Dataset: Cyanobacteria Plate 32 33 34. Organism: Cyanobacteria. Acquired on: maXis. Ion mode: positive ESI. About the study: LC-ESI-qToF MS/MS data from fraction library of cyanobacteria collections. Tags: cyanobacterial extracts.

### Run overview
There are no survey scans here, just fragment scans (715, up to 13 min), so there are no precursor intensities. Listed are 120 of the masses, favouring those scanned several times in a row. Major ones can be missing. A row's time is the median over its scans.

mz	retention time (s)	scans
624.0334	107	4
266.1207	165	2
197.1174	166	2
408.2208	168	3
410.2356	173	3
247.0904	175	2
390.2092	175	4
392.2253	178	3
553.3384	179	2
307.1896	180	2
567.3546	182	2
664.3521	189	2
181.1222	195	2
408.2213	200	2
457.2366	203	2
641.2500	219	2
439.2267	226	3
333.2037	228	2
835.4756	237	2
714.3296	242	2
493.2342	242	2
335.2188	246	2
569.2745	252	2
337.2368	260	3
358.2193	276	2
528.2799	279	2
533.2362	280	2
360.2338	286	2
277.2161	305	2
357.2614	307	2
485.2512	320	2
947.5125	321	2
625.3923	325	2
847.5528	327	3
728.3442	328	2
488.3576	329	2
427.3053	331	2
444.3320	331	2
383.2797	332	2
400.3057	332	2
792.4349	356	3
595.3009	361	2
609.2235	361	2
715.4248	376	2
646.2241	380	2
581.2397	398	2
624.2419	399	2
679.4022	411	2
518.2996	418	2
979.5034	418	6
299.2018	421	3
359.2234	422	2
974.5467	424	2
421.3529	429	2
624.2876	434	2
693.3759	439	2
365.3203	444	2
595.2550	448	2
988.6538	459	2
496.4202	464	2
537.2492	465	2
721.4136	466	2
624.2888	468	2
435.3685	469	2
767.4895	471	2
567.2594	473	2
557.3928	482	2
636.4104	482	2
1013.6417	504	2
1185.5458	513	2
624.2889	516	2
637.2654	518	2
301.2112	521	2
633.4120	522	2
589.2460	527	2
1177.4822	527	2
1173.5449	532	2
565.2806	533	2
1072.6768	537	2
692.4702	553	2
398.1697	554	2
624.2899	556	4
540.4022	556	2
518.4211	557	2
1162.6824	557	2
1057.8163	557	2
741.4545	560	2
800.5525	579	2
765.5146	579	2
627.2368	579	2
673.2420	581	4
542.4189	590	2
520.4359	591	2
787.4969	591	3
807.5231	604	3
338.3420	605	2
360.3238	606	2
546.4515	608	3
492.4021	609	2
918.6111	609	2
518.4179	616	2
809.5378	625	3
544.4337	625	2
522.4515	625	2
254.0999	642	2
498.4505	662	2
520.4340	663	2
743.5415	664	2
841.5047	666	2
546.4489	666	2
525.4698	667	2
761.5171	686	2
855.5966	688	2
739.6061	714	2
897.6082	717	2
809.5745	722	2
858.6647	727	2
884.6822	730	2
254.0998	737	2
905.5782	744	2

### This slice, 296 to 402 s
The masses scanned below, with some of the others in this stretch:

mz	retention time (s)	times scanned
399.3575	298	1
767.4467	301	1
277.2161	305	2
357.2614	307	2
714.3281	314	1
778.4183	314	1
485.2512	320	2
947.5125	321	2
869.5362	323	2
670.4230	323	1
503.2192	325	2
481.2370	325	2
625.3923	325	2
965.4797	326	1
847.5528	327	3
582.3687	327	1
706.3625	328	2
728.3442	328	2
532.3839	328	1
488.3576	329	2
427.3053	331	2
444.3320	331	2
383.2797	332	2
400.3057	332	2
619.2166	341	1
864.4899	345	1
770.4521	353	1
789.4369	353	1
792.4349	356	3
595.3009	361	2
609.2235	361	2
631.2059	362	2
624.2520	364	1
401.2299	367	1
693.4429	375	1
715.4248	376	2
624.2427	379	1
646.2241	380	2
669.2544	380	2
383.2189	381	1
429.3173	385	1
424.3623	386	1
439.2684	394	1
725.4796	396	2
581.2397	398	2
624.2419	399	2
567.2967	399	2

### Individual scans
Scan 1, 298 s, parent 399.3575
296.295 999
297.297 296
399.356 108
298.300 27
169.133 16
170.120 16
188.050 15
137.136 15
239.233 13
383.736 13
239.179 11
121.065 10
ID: [M+H]+ of C23H46N2O3; probably pendecamaine, CCCCCCCCCCCCCCCC(=O)NCCC[N+](C)(C)CC(=O)[O-] or a near isomer. (p = 0.80). Likely class: Carboxylic acids and derivatives.
Annotated peaks: 296.295 = C19H38NO+ | 399.356 = precursor

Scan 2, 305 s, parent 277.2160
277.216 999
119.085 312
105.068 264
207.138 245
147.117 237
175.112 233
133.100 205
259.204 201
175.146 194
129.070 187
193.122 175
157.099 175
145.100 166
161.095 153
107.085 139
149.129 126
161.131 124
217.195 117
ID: Ion formula C18H29O2+; adduct and structure open. (p = 1.00).
Annotated peaks: 107.085 = C8H11+ | 119.085 = C9H11+ | 129.070 = C10H9+ | 133.100 = C10H13+ | 147.117 = C11H15+ | 175.112 = C12H15O+ | 193.122 = C12H17O2+ (C6H12 lost) | 207.138 = C13H19O2+ (C5H10 lost) | 217.195 = C16H25+ (C2H4O2 lost) | 259.204 = C18H27O+ (H2O lost) | 277.216 = precursor

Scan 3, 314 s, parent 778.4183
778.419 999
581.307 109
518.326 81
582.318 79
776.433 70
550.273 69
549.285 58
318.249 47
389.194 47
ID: Likely formula C40H61N5O7S ([M+Na]+, ion C40H61N5NaO7S+). This ion alone may not settle the call. (p = 0.71).
Annotated peaks: 318.249 = C14H32N5O3+ | 778.419 = precursor

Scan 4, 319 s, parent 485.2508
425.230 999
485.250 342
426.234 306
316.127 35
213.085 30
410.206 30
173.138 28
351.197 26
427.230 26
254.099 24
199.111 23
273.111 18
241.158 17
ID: Best ion formula, uncertain: C26H38NaO7+. (p = 0.70).
Annotated peaks: 425.230 = C24H34NaO5+ (C2H4O2 lost) | 485.250 = precursor
Candidates for C26H38O7 [M+Na]+, with the chance of each: 15% COC1=C(OC)C(OC(C)=O)C(CC=C(C)CCC=C(C)CC2CC(C)C(=O)O2)C(C)C1=O | 3% C=CC1(C)CCC2=C(C(OC(C)=O)CC3C(C)(COC(C)=O)CCC(O)C23C)C1OC(C)=O | 82% something else

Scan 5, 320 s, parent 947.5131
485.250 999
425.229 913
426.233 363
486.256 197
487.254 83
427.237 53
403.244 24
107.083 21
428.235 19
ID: Best ion formula, uncertain: C48H72N6NaO12+. This ion alone may not settle the call. (p = 0.68)

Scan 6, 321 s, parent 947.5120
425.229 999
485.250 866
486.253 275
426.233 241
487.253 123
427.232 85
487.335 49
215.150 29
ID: Best ion formula, uncertain: C48H72N6NaO12+. This ion alone may not settle the call. (p = 0.69)

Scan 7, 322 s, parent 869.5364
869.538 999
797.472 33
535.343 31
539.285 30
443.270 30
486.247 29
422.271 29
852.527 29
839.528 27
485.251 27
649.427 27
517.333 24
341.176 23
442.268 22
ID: Likely formula C44H74N6O10 ([M+Na]+, ion C44H74N6NaO10+). (p = 0.73). Likely class: Carboxylic acids and derivatives. This ion alone may not settle the call.
Annotated peaks: 797.472 = C41H66N4NaO10+ (C3H8N2 lost) | 839.528 = C43H72N6NaO9+ (CH2O lost) | 852.527 = C44H73N6NaO9+• | 869.538 = precursor

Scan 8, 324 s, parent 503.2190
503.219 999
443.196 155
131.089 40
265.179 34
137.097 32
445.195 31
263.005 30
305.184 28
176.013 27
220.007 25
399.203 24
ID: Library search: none. Formula: undetermined. Losses from the precursor: C2H4O2 to 443.196. By mass alone: 137.097 C9H13O+.

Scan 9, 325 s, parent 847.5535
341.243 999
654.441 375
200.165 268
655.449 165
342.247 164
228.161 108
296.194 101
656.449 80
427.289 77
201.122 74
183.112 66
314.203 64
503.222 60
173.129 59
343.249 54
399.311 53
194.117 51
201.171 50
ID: Appears at about the same time as scan 7, and together they fit one molecule, C44H74N6O10, as [M+Na]+ there and [M+H]+ here. The ion is then C44H75N6O10+.
Annotated peaks: 173.129 = C8H17N2O2+ | 183.112 = C9H15N2O2+ | 194.117 = C11H16NO2+ | 200.165 = C11H22NO2+ | 228.161 = C15H20N2+• | 314.203 = C10H28N5O6+ | 654.441 = C33H60N5O8+

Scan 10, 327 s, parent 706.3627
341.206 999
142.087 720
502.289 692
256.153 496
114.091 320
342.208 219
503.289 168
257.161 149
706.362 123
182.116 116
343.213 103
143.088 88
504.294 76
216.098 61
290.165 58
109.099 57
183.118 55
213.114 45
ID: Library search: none. Formula: undetermined. By mass alone: 142.087 C7H12NO2+.

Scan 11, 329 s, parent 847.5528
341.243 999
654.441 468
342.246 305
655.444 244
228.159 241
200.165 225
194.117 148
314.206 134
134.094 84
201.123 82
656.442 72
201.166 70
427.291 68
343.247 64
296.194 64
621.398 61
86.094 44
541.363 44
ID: Elutes with scan 7, and together they fit one molecule, C44H74N6O10, as [M+Na]+ there and [M+H]+ here. That would make the ion C44H75N6O10+.
Annotated peaks: 194.117 = C11H16NO2+ | 200.165 = C11H22NO2+ | 201.123 = C9H17N2O3+ | 228.159 = C12H22NO3+ | 314.206 = C15H28N3O4+ | 541.363 = C32H49N2O5+ | 654.441 = C33H60N5O8+

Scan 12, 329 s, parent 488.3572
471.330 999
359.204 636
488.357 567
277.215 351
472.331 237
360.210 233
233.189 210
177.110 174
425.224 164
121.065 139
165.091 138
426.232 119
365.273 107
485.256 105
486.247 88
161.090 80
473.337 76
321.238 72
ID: Likely CC(C)(C)CC(C)(C)c1ccc(OCCOCCOCCOCCOCCOCCO)cc1 (C26H46O7, [M+NH4]+). (p = 0.73). Likely class: Benzene and substituted derivatives. This scan alone may not settle the call.
Annotated peaks: 121.065 = C8H9O+ | 165.091 = C10H13O2+ | 233.189 = C16H25O+ | 359.204 = C18H31O7+ | 471.330 = C26H47O7+ (NH3 lost) | 488.357 = precursor
Candidates for C26H46O7 [M+NH4]+, with the chance of each: 73% CC(C)(C)CC(C)(C)c1ccc(OCCOCCOCCOCCOCCOCCO)cc1 | 27% something else

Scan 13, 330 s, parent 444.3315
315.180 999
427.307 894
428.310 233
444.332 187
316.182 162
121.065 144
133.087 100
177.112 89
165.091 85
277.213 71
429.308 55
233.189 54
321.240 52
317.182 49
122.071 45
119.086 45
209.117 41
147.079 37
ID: Likely CC(C)(C)CC(C)(C)c1ccc(OCCOCCOCCOCCOCCO)cc1 (C24H42O6, [M+NH4]+). (p = 0.74). Likely class: Benzene and substituted derivatives.
Annotated peaks: 119.086 = C9H11+ | 121.065 = C8H9O+ | 165.091 = C10H13O2+ | 209.117 = C12H17O3+ | 233.189 = C16H25O+ | 315.180 = C16H27O6+ | 427.307 = C24H43O6+ (NH3 lost) | 444.332 = precursor
Candidates for C24H42O6 [M+NH4]+, with the chance of each: 74% CC(C)(C)CC(C)(C)c1ccc(OCCOCCOCCOCCOCCO)cc1 | 5% CCCCCC(C)(C)c1ccc(OCCOCCOCCOCCOCCO)cc1 | 21% something else

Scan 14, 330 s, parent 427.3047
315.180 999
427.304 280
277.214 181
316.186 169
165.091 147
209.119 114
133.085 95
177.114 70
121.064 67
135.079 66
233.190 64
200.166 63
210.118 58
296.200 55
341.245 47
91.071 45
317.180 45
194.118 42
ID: Appears at about the same time as scan 13, and together they fit one molecule, C24H42O6, as [M+NH4]+ there and [M+H]+ here. Likely CC(C)(C)CC(C)(C)c1ccc(OCCOCCOCCOCCOCCO)cc1 (C24H42O6, [M+H]+). (p = 0.72). Likely class: Benzene and substituted derivatives.
Annotated peaks: 121.064 = C8H9O+ | 165.091 = C10H13O2+ | 233.190 = C16H25O+ | 277.214 = C18H29O2+ | 315.180 = C16H27O6+ | 427.304 = precursor
Candidates for C24H42O6 [M+H]+, with the chance of each: 72% CC(C)(C)CC(C)(C)c1ccc(OCCOCCOCCOCCOCCO)cc1 | 28% something else

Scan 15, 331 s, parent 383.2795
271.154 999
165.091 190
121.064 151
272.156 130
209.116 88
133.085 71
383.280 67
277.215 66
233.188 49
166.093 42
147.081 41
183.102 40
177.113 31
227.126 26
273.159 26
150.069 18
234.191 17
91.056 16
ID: [M+H]+ of C22H38O5; best candidate, uncertain: Triton X-45(n=4), CC(C)(C)CC(C)(C)c1ccc(OCCOCCOCCOCCO)cc1. (p = 0.70). Likely class: Benzene and substituted derivatives.
Annotated peaks: 121.064 = C8H9O+ | 147.081 = C10H11O+ | 165.091 = C10H13O2+ | 183.102 = C10H15O3+ | 209.116 = C12H17O3+ | 233.188 = C16H25O+ | 271.154 = C14H23O5+ | 277.215 = C18H29O2+ | 383.280 = precursor
Candidates for C22H38O5 [M+H]+, with the chance of each: 70% Triton X-45(n=4), CC(C)(C)CC(C)(C)c1ccc(OCCOCCOCCOCCO)cc1 | 4% CCCCCC(C)(C)c1ccc(OCCOCCOCCOCCO)cc1 | 26% something else

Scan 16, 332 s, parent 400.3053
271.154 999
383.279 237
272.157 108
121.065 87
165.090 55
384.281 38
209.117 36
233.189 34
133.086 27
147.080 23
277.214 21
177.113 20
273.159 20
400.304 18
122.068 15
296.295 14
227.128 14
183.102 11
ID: Appears at about the same time as scan 15, and the two masses fit one molecule, C22H38O5, as [M+H]+ there and [M+NH4]+ here. [M+NH4]+ of C22H38O5; best candidate, uncertain: Triton X-45(n=4), CC(C)(C)CC(C)(C)c1ccc(OCCOCCOCCOCCO)cc1. (p = 0.68). Likely class: Benzene and substituted derivatives.
Annotated peaks: 121.065 = C8H9O+ | 165.090 = C10H13O2+ | 271.154 = C14H23O5+ | 383.279 = C22H39O5+ (NH3 lost) | 400.304 = precursor
Candidates for C22H38O5 [M+NH4]+, with the chance of each: 68% Triton X-45(n=4), CC(C)(C)CC(C)(C)c1ccc(OCCOCCOCCOCCO)cc1 | 3% CCCCCC(C)(C)c1ccc(OCCOCCOCCOCCO)cc1 | 29% something else

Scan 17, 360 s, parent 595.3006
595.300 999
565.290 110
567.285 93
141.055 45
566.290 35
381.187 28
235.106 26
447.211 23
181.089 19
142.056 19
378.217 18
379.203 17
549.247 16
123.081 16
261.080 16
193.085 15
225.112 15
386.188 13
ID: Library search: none. Formula: undetermined. Losses from the precursor: CH2O to 565.290. By mass alone: 123.081 C8H11O+.

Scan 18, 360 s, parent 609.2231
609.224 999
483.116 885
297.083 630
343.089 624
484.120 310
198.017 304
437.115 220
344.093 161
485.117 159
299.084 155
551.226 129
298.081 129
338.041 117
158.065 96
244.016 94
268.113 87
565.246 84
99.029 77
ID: Tentatively CCCCCCCC(=O)SCCC=CC1CC(=O)NCc2nc(cs2)C2=NC(CS2)C(=O)NC(C(C)C)C(=O)O1 or a related isomer (C28H40N4O5S3, [M+H]+). (p = 0.51). Likely class: Peptidomimetics.
Annotated peaks: 244.016 = C11H6N3O2S+ | 343.089 = C13H19N4O3S2+ | 437.115 = C19H25N4O2S3+ | 483.116 = C20H27N4O4S3+ | 485.117 = C25H27NO3S3+• | 609.224 = precursor
Candidates for C28H40N4O5S3 [M+H]+, with the chance of each: 31% CCCCCCCC(=O)SCCC=CC1CC(=O)NCc2nc(cs2)C2=NC(CS2)C(=O)NC(C(C)C)C(=O)O1 | 5% CCCCCCCC(=O)SCC=CC1CC(=O)NCc2nc(cs2)C2=NC(C)(CS2)C(=O)NC(C(C)C)C(=O)O1 | 64% something else

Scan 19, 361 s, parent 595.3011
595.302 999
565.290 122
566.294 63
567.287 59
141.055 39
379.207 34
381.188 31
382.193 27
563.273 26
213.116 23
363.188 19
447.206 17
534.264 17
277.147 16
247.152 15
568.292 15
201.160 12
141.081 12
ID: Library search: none. Formula: undetermined. Losses from the precursor: CH2O to 565.290, CH4O to 563.273. By mass alone: 141.055 C7H9O3+.

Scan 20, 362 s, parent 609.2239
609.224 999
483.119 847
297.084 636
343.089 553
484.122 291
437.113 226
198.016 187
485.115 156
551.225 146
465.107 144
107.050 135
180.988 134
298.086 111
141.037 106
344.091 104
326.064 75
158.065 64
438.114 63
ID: Tentatively CCCCCCCC(=O)SCCC=CC1CC(=O)NCc2nc(cs2)C2=NC(CS2)C(=O)NC(C(C)C)C(=O)O1 or a related isomer (C28H40N4O5S3, [M+H]+). (p = 0.51). Likely class: Peptidomimetics.
Annotated peaks: 141.037 = C7H9OS+ | 343.089 = C13H19N4O3S2+ | 437.113 = C19H25N4O2S3+ | 465.107 = C20H25N4O3S3+ | 483.119 = C20H27N4O4S3+ | 485.115 = C25H27NO3S3+• | 609.224 = precursor
Candidates for C28H40N4O5S3 [M+H]+, with the chance of each: 31% CCCCCCCC(=O)SCCC=CC1CC(=O)NCc2nc(cs2)C2=NC(CS2)C(=O)NC(C(C)C)C(=O)O1 | 5% CCCCCCCC(=O)SCC=CC1CC(=O)NCc2nc(cs2)C2=NC(C)(CS2)C(=O)NC(C(C)C)C(=O)O1 | 64% something else

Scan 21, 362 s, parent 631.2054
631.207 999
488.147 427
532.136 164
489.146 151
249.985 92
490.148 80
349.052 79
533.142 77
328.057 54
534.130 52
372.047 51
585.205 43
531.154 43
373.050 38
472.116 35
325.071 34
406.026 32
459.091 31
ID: Elutes with scan 18, and the two masses fit one molecule, C28H40N4O5S3, as [M+H]+ there and [M+Na]+ here. Tentatively CCCCCCCC(=O)SCCC=CC1CC(=O)NCc2nc(cs2)C2=NC(CS2)C(=O)NC(C(C)C)C(=O)O1 or a related isomer (C28H40N4O5S3, [M+Na]+). (p = 0.50). Likely class: Peptidomimetics. This ion alone may not settle the call.
Annotated peaks: 373.050 = C18H17N2OS3+ | 406.026 = C18H16NO4S3+ | 631.207 = precursor

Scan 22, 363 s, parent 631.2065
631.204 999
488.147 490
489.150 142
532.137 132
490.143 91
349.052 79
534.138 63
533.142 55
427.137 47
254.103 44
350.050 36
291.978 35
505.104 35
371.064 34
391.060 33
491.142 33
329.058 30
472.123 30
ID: Comes out with scan 18, and the two masses fit one molecule, C28H40N4O5S3, as [M+H]+ there and [M+Na]+ here. Tentatively CCCCCCCC(=O)SCCC=CC1CC(=O)NCc2nc(cs2)C2=NC(CS2)C(=O)NC(C(C)C)C(=O)O1 or a related isomer (C28H40N4O5S3, [M+Na]+). (p = 0.50). Likely class: Peptidomimetics. This ion alone may not settle the call.
Annotated peaks: 534.138 = C24H33NNaO5S3+ (C4H7N3 lost) | 631.204 = precursor

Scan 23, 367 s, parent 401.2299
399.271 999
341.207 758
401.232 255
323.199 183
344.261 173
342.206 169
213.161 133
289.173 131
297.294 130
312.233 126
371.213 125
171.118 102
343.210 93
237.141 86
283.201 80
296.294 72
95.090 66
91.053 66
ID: Best ion formula, uncertain: C22H34NaO5+. Some main peaks are unassigned, so the spectrum may be mixed.

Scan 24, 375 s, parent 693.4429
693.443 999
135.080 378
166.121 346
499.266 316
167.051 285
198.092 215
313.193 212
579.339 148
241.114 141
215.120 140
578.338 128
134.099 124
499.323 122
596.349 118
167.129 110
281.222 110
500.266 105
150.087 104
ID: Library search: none. Formula: undetermined.

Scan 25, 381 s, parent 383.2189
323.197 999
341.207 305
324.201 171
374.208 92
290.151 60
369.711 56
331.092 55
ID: Likely formula C22H32O4 ([M+Na]+, ion C22H32NaO4+). (p = 0.89).
Annotated peaks: 323.197 = C20H28NaO2+ (C2H4O2 lost) | 341.207 = C20H30NaO3+ (C2H2O lost)

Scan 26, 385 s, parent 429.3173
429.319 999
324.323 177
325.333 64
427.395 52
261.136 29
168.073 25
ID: Ion formula C22H46NaO6+; adduct and structure open. This ion alone may not settle the call.

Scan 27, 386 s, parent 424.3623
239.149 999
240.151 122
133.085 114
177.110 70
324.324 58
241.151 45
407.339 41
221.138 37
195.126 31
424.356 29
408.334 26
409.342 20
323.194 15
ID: [M+NH4]+ of C22H46O6; probably Laureth-5, CCCCCCCCCCCCOCCOCCOCCOCCOCCO or a near isomer. (p = 0.75). Likely class: Organooxygen compounds.
Annotated peaks: 239.149 = C10H23O6+ | 407.339 = C22H47O6+ (NH3 lost)
Candidates for C22H46O6 [M+NH4]+, with the chance of each: 42% Laureth-5, CCCCCCCCCCCCOCCOCCOCCOCCOCCO | 19% CCCCCCCCCCC(C)OCCOCCOCCOCCOCCO | 39% something else

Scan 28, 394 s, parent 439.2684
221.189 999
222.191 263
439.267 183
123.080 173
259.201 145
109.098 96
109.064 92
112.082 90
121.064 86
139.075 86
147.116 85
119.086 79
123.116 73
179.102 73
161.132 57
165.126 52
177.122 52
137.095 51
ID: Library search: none. Formula: undetermined. By mass alone: 161.132 C12H17+, 119.086 C9H11+.

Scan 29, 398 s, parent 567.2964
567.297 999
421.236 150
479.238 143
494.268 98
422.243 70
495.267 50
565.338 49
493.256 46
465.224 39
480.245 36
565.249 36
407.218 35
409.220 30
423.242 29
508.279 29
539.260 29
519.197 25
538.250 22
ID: Likely formula C34H38N4O4 ([M+H]+, ion C34H39N4O4+). (p = 0.83). Likely class: Tetrapyrroles and derivatives.
Annotated peaks: 407.218 = C24H29N3O3+• | 422.243 = C25H32N3O3+ | 479.238 = C34H29N3+• | 494.268 = C33H36NO3+ (CH3N3O lost) | 495.267 = C32H35N2O3+ (C2H4N2O lost) | 567.297 = precursor

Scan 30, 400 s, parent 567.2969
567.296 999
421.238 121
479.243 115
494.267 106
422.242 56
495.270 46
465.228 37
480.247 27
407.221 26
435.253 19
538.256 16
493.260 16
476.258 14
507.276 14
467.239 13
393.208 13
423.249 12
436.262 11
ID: Likely formula C34H38N4O4 ([M+H]+, ion C34H39N4O4+). (p = 0.87). Likely class: Tetrapyrroles and derivatives.
Annotated peaks: 421.238 = C28H29N4+ | 465.228 = C29H29N4O2+ | 476.258 = C33H34NO2+ (CH5N3O2 lost) | 479.243 = C30H31N4O2+ (C4H8O2 lost) | 493.260 = C31H33N4O2+ (C3H6O2 lost) | 494.267 = C33H36NO3+ (CH3N3O lost) | 507.276 = C32H35N4O2+ (C2H4O2 lost) | 538.256 = C32H34N4O4+• | 567.296 = precursor

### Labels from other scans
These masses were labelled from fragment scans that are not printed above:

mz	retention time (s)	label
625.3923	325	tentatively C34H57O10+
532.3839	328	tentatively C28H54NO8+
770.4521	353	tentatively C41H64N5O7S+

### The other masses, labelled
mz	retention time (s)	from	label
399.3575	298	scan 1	likely pendecamaine or an isomer, C23H46N2O3 [M+H]+, usually a lab contaminant
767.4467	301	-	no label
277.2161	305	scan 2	C18H29O2+
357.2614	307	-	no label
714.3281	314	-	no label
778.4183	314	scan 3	probably C40H61N5O7S [M+Na]+
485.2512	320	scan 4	tentatively C26H38NaO7+
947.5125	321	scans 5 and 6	tentatively C48H72N6NaO12+
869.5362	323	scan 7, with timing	probably [M+Na]+ of the molecule that gives 847.5528 (C44H74N6O10)
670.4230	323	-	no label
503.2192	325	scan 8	no label
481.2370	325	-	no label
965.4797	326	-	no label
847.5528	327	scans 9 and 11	probably C44H74N6O10 [M+H]+
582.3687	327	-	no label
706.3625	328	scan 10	no label
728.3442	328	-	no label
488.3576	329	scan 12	likely CC(C)(C)CC(C)(C)c1ccc(OCCOCCOCCOCCOCCOCCO)cc1, C26H46O7 [M+NH4]+, usually a lab contaminant
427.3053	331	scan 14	likely CC(C)(C)CC(C)(C)c1ccc(OCCOCCOCCOCCOCCO)cc1, C24H42O6 [M+H]+, usually a lab contaminant
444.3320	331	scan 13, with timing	probably [M+NH4]+ of the molecule that gives 427.3053 (likely CC(C)(C)CC(C)(C)c1ccc(OCCOCCOCCOCCOCCO)cc1), usually a lab contaminant
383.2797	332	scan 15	tentatively Triton X-45(n=4), C22H38O5 [M+H]+, usually a lab contaminant
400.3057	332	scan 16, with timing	probably [M+NH4]+ of the molecule that gives 383.2797 (tentatively Triton X-45(n=4)), usually a lab contaminant
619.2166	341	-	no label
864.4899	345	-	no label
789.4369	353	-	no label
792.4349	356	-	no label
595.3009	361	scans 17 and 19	no label
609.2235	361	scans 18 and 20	tentatively CCCCCCCC(=O)SCCC=CC1CC(=O)NCc2nc(cs2)C2=NC(CS2)C(=O)NC(C(C)C)C(=O)O1 or an isomer, C28H40N4O5S3 [M+H]+
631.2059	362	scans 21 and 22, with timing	probably [M+Na]+ of the molecule that gives 609.2235 (C28H40N4O5S3)
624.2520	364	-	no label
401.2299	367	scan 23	tentatively C22H34NaO5+ (the spectrum may be mixed)
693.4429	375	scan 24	no label
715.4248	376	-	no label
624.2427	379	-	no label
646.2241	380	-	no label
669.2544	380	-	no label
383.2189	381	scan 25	probably C22H32O4 [M+Na]+
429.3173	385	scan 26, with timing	probably [M+Na]+ of the molecule that gives 424.3623 (likely Laureth-5 or an isomer), usually a lab contaminant
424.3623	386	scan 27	likely Laureth-5 or an isomer, C22H46O6 [M+NH4]+, usually a lab contaminant
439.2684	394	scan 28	no label
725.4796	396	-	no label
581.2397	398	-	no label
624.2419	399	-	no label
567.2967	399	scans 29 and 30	probably C34H38N4O4 [M+H]+

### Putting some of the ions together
- At 327 s, 2 masses probably come from one molecule, C44H74N6O10: 847.5528 [M+H]+ and 869.5362 [M+Na]+.
- At 331 s, 2 masses probably come from one molecule, likely CC(C)(C)CC(C)(C)c1ccc(OCCOCCOCCOCCOCCO)cc1 (C24H42O6), usually a lab contaminant: 427.3053 [M+H]+ and 444.3320 [M+NH4]+.
- At 332 s, 2 masses probably come from one molecule, tentatively Triton X-45(n=4) (C22H38O5), usually a lab contaminant: 383.2797 [M+H]+ and 400.3057 [M+NH4]+.
- At 361 s, 2 masses probably come from one molecule, tentatively CCCCCCCC(=O)SCCC=CC1CC(=O)NCc2nc(cs2)C2=NC(CS2)C(=O)NC(C(C)C)C(=O)O1 or an isomer (C28H40N4O5S3): 609.2235 [M+H]+ and 631.2059 [M+Na]+.
- At 386 s, 2 masses probably come from one molecule, likely Laureth-5 or an isomer (C22H46O6), usually a lab contaminant: 424.3623 [M+NH4]+ and 429.3173 [M+Na]+.